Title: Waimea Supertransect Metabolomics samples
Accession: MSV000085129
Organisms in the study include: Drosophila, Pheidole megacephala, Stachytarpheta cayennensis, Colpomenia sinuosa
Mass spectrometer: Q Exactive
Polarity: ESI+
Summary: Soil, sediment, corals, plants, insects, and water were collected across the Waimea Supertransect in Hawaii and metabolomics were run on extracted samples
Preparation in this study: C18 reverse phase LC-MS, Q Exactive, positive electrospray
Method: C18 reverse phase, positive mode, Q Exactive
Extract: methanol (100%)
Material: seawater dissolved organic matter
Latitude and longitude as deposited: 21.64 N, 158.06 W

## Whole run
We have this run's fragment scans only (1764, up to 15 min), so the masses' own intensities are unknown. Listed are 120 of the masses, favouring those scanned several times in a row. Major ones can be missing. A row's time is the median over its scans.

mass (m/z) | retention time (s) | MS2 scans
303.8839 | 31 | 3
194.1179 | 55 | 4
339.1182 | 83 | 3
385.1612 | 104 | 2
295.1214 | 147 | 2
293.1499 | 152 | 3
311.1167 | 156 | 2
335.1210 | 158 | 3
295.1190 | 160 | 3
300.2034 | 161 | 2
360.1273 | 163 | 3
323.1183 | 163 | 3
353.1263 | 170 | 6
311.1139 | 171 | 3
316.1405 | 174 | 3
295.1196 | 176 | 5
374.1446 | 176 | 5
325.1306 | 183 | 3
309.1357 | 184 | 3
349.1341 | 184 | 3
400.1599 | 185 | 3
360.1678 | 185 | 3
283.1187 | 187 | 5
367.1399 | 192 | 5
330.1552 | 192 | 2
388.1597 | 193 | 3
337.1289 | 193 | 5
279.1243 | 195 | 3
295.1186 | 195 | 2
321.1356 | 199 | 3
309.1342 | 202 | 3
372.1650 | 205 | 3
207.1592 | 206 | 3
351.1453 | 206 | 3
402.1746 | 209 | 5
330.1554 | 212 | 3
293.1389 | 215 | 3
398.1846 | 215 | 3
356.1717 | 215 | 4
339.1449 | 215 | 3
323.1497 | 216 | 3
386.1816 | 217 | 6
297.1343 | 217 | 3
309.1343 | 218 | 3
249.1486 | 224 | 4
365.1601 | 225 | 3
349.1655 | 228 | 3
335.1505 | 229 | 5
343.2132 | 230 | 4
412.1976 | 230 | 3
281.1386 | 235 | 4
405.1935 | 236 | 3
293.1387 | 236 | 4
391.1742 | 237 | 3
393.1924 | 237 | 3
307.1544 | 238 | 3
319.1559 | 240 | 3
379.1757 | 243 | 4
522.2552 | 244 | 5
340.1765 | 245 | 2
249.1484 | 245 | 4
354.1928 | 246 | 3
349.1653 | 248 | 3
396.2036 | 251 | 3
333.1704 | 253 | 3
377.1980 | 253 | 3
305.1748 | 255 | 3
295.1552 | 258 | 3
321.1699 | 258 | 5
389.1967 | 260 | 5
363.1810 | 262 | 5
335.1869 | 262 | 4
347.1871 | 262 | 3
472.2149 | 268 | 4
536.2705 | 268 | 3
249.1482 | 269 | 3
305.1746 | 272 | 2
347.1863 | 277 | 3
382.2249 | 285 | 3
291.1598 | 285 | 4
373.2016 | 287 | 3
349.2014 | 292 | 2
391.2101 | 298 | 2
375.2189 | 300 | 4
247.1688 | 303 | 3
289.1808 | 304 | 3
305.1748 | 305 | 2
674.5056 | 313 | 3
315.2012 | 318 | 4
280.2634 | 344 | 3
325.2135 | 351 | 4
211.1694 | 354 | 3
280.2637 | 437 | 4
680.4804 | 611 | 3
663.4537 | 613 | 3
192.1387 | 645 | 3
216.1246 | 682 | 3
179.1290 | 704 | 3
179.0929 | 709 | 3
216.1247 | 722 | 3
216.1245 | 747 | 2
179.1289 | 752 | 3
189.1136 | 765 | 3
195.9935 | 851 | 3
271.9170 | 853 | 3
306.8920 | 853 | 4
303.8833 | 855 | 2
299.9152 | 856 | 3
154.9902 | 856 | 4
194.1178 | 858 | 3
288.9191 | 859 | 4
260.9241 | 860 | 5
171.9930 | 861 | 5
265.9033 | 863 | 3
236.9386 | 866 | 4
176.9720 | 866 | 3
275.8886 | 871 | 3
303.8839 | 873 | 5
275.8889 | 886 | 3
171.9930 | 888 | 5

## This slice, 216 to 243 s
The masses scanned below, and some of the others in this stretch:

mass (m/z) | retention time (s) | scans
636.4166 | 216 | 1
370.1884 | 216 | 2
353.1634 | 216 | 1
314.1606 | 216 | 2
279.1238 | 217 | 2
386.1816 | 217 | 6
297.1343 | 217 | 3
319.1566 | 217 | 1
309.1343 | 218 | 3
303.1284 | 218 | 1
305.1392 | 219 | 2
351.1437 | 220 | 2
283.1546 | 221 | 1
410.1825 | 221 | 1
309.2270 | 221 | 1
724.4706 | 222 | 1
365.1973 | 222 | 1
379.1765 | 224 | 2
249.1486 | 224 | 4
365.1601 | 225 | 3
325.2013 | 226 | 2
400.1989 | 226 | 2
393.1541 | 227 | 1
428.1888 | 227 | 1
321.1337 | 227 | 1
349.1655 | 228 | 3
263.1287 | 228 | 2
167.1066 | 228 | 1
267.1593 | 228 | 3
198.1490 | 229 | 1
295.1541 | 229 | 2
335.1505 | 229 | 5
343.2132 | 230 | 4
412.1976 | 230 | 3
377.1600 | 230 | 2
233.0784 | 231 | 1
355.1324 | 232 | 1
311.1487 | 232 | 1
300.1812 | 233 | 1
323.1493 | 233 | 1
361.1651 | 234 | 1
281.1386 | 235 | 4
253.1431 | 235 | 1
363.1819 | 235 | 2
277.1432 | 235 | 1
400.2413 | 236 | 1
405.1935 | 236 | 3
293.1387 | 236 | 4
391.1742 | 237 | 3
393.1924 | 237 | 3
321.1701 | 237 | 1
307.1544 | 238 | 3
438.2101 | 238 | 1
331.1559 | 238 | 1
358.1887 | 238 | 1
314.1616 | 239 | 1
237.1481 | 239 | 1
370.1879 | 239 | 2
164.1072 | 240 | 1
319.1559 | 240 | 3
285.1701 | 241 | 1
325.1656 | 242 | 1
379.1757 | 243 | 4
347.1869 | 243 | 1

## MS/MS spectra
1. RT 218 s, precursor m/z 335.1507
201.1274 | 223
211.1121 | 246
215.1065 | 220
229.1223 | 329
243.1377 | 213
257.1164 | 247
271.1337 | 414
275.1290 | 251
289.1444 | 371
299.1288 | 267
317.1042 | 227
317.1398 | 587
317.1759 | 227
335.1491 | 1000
Losses from the precursor: H2O to 317.1398, C2H4O2 to 275.1290. C18H23O6+; most likely C18H22O6 as [M+H]+. No structure assigned. Estimated probability 0.86.

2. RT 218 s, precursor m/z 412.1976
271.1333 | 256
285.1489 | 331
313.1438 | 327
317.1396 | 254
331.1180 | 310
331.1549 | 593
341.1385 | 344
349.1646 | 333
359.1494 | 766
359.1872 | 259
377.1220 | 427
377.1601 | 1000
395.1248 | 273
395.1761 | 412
Fragment formulas: 377.1601 C20H25O7+, 359.1494 C20H23O6+, 331.1549 C19H23O5+. C20H30NO8+; most likely C20H26O8 as [M+NH4]+. No structure assigned. Estimated probability 0.94.

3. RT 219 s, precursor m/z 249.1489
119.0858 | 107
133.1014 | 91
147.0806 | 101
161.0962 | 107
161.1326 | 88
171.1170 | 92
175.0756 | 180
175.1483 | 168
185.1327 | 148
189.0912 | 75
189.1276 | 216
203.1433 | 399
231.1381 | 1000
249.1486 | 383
Fragment formulas: 231.1381 C15H19O2+, 203.1433 C14H19O+, 189.1276 C13H17O+. Composition C15H21O3+; not identified further. Estimated probability 0.92.

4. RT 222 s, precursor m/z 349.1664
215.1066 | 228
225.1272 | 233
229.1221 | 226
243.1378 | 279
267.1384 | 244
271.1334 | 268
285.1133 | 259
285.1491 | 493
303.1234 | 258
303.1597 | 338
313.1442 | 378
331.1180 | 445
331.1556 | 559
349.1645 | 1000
Losses from the precursor: H2O to 331.1556. C19H25O6+; most likely C19H24O6 as [M+H]+. No structure assigned. Estimated probability 0.87.

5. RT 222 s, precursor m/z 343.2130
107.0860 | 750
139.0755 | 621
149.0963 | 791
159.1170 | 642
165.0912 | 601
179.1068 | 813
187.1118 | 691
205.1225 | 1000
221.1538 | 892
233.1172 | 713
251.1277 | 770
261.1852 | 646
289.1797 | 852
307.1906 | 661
Peaks explained: 289.1797 C18H25O3+, 221.1538 C14H21O2+, 179.1068 C11H15O2+, 149.0963 C10H13O+. C18H31O6+; most likely C18H30O6 as [M+H]+. No structure assigned. Estimated probability 0.91.

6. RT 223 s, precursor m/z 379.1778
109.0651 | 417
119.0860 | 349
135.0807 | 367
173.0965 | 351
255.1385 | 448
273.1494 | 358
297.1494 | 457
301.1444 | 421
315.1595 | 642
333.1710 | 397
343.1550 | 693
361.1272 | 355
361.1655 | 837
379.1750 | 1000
Ion formula probably C20H27O7+. Estimated probability 0.79.

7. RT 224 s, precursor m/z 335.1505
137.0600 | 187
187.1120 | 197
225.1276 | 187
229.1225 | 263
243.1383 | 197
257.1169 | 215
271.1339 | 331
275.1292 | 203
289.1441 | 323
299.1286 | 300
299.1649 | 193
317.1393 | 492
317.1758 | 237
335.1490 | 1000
Assigned ions: 317.1393 C18H21O5+, 299.1286 C18H19O4+, 289.1441 C17H21O4+, 271.1339 C17H19O3+, 257.1169 C16H17O3+, 229.1225 C15H17O2+. Composition C18H23O6+; not identified further. Estimated probability 0.99.

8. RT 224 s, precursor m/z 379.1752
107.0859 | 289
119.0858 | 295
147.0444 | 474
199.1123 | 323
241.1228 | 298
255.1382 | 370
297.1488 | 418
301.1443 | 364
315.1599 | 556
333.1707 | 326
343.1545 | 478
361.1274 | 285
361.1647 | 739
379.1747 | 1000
C20H27O7+; most likely C20H26O7 as [M+H]+. No structure assigned. Estimated probability 0.93.

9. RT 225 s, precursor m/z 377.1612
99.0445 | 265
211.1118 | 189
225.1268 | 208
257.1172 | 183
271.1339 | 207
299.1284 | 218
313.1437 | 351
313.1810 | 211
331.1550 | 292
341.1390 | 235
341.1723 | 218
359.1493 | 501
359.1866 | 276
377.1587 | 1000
Appears at about the same time as scan 2, and the two masses fit one molecule, C20H26O8, as [M+NH4]+ there and [M+H-H2O]+ here. That would make the ion C20H25O7+.

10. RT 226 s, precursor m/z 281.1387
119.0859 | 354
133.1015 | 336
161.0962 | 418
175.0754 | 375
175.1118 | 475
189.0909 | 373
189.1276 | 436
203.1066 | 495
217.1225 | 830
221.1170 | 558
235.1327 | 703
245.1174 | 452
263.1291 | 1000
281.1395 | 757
C15H21O5+; most likely C15H20O5 as [M+H]+. No structure assigned. Estimated probability 0.74.

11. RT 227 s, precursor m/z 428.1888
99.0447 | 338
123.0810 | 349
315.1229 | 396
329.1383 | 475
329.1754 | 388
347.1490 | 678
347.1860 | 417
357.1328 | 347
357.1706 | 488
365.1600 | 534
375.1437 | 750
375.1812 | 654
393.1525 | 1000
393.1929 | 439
Losses from the precursor: H2O + NH3 to 393.1525. C20H30NO9+; most likely C20H26O9 as [M+NH4]+. No structure assigned. Estimated probability 0.95.

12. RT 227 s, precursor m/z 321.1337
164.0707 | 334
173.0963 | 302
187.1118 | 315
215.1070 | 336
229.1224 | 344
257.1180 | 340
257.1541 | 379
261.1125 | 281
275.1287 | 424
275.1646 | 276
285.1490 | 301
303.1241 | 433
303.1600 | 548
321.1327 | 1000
Losses from the precursor: H2O to 303.1241, CH2O2 to 275.1287, C2H4O2 to 261.1125, CH2O2 + H2O to 257.1180. C17H21O6+; most likely C17H20O6 as [M+H]+. No structure assigned. Estimated probability 0.86.

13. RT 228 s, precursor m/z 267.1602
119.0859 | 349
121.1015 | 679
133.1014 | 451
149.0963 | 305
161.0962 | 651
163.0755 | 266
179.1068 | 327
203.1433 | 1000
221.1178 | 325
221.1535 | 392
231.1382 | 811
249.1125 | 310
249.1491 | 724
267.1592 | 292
Composition C15H23O4+; not identified further. Estimated probability 1.00. Class: Prenol lipids.

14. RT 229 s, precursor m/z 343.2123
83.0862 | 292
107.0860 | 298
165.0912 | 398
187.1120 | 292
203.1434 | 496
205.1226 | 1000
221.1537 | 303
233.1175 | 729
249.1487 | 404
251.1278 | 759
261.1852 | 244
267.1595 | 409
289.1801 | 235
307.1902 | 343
Losses from the precursor: 3 H2O to 289.1801. Ion formula probably C18H31O6+. Estimated probability 0.81.

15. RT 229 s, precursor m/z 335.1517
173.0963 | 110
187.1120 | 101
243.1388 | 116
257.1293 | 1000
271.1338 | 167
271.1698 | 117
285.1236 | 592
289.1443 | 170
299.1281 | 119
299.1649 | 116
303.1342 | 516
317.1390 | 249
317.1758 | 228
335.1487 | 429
Likely calcium adduct ion: CaC15H28O4Na+. Estimated probability 0.57.

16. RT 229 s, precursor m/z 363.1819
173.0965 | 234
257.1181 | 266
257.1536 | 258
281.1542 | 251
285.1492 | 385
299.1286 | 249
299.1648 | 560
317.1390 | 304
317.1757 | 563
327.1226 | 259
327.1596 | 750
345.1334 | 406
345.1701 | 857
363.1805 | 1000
C20H27O6+; most likely C20H26O6 as [M+H]+. No structure assigned. Estimated probability 0.86.

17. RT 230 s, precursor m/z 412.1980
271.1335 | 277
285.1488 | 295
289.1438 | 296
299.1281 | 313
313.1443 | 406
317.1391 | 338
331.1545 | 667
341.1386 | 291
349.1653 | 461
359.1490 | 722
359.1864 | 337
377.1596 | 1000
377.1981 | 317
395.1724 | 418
Losses from the precursor: NH3 to 395.1724. C20H30NO8+; most likely C20H26O8 as [M+NH4]+. No structure assigned. This scan alone may not settle the call. Estimated probability 0.92.

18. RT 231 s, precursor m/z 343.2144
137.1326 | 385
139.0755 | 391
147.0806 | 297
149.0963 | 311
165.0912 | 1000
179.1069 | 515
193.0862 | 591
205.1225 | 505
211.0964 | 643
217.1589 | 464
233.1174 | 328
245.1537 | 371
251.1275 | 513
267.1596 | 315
C18H31O6+; most likely C18H30O6 as [M+H]+. No structure assigned. Estimated probability 0.79.

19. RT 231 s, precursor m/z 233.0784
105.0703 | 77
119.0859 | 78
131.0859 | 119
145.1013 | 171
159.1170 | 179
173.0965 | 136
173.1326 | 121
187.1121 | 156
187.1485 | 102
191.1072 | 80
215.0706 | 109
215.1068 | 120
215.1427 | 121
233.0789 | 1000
Assigned product ions: 131.0859 C10H11+, 119.0859 C9H11+, 105.0703 C8H9+. C11H14NaO4+; most likely C11H14O4 as [M+Na]+. No structure assigned.

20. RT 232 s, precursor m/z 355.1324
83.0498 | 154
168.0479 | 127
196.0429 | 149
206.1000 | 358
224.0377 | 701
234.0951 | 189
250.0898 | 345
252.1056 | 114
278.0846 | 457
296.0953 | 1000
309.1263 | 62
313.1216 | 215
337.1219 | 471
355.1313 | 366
Losses from the precursor: H2O to 337.1219, C2H2O to 313.1216. Fragments with one fitting formula: 83.0498 C5H7O+. Ranked ion formulas (unconfirmed): C16H23N2O5S+ 0.58. Top candidate: [M+H]+ of C16H22N2O5S.

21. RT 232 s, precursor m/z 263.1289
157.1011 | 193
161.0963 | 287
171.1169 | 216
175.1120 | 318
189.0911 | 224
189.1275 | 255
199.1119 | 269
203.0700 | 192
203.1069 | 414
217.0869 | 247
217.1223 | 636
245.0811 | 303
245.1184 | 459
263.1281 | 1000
Ion formula probably C15H19O4+. Estimated probability 0.80.

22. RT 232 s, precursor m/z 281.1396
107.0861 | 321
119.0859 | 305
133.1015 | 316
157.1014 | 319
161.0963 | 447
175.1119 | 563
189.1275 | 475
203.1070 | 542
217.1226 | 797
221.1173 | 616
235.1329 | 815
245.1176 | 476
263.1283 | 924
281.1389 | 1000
Fragment formulas: 263.1283 C15H19O4+, 235.1329 C14H19O3+, 221.1173 C13H17O3+, 217.1226 C14H17O2+. Composition C15H21O5+; not identified further. Estimated probability 0.98.

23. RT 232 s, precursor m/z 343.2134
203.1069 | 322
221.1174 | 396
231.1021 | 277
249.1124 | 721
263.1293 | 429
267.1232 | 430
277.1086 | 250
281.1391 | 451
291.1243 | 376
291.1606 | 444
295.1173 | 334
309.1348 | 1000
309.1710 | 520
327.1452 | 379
Ion formula probably C18H31O6+. This scan alone may not settle the call. Estimated probability 0.79.

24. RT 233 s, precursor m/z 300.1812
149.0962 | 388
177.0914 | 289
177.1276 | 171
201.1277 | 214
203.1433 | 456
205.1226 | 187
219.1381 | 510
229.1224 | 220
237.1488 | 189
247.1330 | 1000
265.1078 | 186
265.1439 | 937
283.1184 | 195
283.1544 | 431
Fragment formulas: 283.1544 C15H23O5+, 265.1439 C15H21O4+, 247.1330 C15H19O3+, 219.1381 C14H19O2+, 203.1433 C14H19O+, 149.0962 C10H13O+. C15H26NO5+; most likely C15H22O5 as [M+NH4]+. No structure assigned. Estimated probability 0.95.

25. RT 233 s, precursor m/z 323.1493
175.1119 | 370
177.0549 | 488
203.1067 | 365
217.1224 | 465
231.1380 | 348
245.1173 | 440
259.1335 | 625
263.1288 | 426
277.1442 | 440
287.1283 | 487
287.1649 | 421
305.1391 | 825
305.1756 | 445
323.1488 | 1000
Assigned ions: 305.1391 C17H21O5+, 259.1335 C16H19O3+. C17H23O6+; most likely C17H22O6 as [M+H]+. No structure assigned. Estimated probability 0.83.
Possible structures for C17H22O6 [M+H]+ (probability): CC1CC2OC(=O)C3(C)C2C(OC3(C)O)C2(C)C(=O)C3OC3C12, p=7%; CC1CCC23C4C(=O)OC2(OC2OC(=O)C4C2(C)C3(C)C)C1O, p=4%; other, p=89%

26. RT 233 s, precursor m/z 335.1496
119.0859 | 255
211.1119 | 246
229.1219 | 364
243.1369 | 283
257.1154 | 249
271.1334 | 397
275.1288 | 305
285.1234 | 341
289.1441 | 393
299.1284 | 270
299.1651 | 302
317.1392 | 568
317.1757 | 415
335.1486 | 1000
Losses from the precursor: H2O to 317.1392, CH2O2 to 289.1441, C2H4O2 to 275.1288, CH2O2 + H2O to 271.1334. C18H23O6+; most likely C18H22O6 as [M+H]+. No structure assigned. Estimated probability 0.73.

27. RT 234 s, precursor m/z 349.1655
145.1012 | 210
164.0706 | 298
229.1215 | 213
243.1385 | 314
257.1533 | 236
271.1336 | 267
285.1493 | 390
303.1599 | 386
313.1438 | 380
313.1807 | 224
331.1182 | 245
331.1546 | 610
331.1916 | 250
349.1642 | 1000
Assigned product ions: 331.1546 C19H23O5+, 313.1438 C19H21O4+, 303.1599 C18H23O4+, 285.1493 C18H21O3+. Composition C19H25O6+; not identified further. Estimated probability 1.00.

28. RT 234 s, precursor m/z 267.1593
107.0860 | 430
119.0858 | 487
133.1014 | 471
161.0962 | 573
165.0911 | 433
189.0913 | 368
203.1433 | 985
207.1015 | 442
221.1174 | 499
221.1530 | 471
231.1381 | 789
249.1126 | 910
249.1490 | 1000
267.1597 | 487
Losses from the precursor: H2O to 249.1490, 2 H2O to 231.1381, C2H6O to 221.1174, CH2O2 + H2O to 203.1433. Composition C15H23O4+; not identified further. This scan alone may not settle the call. Estimated probability 0.98.

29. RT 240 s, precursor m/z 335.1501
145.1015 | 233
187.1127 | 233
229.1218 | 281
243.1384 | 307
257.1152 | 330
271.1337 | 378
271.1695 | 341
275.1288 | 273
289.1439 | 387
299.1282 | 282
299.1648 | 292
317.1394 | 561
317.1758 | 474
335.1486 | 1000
Losses from the precursor: H2O to 317.1394, C2H4O2 to 275.1288, CH2O2 + H2O to 271.1337. Fragments: 317.1394 C18H21O5+, 289.1439 C17H21O4+, 271.1337 C17H19O3+, 243.1384 C16H19O2+. C18H23O6+; most likely C18H22O6 as [M+H]+. No structure assigned. Estimated probability 0.72.

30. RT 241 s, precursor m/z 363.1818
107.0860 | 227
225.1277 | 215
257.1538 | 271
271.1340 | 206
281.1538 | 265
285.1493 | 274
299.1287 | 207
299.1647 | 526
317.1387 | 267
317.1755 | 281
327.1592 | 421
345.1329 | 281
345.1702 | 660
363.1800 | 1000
C20H27O6+; most likely C20H26O6 as [M+H]+. No structure assigned. Estimated probability 0.90.

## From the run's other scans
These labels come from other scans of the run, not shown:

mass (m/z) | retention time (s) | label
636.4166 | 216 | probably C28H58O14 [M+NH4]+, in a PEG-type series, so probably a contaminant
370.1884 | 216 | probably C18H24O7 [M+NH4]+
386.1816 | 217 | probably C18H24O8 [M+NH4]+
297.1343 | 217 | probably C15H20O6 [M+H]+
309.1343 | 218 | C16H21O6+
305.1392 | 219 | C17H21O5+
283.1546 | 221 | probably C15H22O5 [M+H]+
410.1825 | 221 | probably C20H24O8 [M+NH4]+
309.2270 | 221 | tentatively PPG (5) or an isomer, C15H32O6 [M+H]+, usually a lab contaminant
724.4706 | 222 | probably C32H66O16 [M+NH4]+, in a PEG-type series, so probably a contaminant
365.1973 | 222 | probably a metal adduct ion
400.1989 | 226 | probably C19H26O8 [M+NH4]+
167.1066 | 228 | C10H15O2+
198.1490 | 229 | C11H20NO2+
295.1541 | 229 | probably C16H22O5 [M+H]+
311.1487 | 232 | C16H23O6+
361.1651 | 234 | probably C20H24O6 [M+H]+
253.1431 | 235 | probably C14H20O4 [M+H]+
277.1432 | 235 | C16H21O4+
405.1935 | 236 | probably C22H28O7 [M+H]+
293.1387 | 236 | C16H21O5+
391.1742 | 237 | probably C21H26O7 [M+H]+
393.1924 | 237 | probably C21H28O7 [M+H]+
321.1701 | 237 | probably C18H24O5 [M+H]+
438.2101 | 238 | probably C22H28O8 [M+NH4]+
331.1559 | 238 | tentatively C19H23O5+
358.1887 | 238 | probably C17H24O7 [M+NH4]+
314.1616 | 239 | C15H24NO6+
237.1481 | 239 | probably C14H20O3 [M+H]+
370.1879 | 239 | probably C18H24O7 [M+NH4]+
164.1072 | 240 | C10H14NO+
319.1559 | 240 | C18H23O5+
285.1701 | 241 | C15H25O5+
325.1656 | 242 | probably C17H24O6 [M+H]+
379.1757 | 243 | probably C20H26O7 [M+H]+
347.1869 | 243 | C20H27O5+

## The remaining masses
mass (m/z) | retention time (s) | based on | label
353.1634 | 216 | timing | probably [M+H]+ of the molecule that gives 370.1884 (C18H24O7)
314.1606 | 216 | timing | probably [M+NH4]+ of the molecule that gives 297.1343 (C15H20O6)
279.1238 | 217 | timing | probably [M+H-H2O]+ of the molecule that gives 297.1343 (C15H20O6)
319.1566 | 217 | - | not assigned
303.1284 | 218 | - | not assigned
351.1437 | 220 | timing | probably [M+H-H2O]+ of the molecule that gives 386.1816 (C18H24O8)
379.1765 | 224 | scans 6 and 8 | probably C20H26O7 [M+H]+
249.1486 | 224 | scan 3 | C15H21O3+
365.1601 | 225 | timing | probably [M+H-H2O]+ of the molecule that gives 400.1989 (C19H26O8)
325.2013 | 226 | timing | probably [M+H-H2O]+ of the molecule that gives 343.2132 (C18H30O6)
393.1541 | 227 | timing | probably [M+H-H2O]+ of the molecule that gives 428.1888 (C20H26O9)
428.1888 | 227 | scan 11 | probably C20H26O9 [M+NH4]+
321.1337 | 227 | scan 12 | probably C17H20O6 [M+H]+
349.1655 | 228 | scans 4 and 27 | probably C19H24O6 [M+H]+
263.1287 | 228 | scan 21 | tentatively C15H19O4+
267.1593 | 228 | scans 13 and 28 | C15H23O4+
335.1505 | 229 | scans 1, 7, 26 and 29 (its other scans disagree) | probably C18H22O6 [M+H]+
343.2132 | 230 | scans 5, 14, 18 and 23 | probably C18H30O6 [M+H]+
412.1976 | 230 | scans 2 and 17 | probably C20H26O8 [M+NH4]+
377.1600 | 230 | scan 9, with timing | probably [M+H-H2O]+ of the molecule that gives 412.1976 (C20H26O8)
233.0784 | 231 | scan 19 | probably C11H14O4 [M+Na]+
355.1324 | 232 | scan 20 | not assigned
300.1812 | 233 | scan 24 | probably C15H22O5 [M+NH4]+
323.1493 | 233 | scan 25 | probably C17H22O6 [M+H]+
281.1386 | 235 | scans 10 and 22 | probably C15H20O5 [M+H]+
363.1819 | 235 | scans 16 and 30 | probably C20H26O6 [M+H]+
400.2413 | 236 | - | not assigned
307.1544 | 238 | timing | probably [M+H-H2O]+ of the molecule that gives 325.1656 (C17H24O6)

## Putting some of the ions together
- At 216 s, 2 masses probably come from one molecule, C18H24O7: 370.1884 [M+NH4]+ and 353.1634 [M+H]+.
- At 217 s, 2 masses probably come from one molecule, C18H24O8: 386.1816 [M+NH4]+ and 351.1437 [M+H-H2O]+.
- At 217 s, 3 masses probably come from one molecule, C15H20O6: 297.1343 [M+H]+, 314.1606 [M+NH4]+ and 279.1238 [M+H-H2O]+.
- At 226 s, 2 masses probably come from one molecule, C19H26O8: 400.1989 [M+NH4]+ and 365.1601 [M+H-H2O]+.
- At 227 s, 2 masses probably come from one molecule, C20H26O9: 428.1888 [M+NH4]+ and 393.1541 [M+H-H2O]+.
- At 230 s, 2 masses probably come from one molecule, C18H30O6: 343.2132 [M+H]+ and 325.2013 [M+H-H2O]+.
- At 230 s, 2 masses probably come from one molecule, C20H26O8: 412.1976 [M+NH4]+ and 377.1600 [M+H-H2O]+.
- At 242 s, 2 masses probably come from one molecule, C17H24O6: 325.1656 [M+H]+ and 307.1544 [M+H-H2O]+.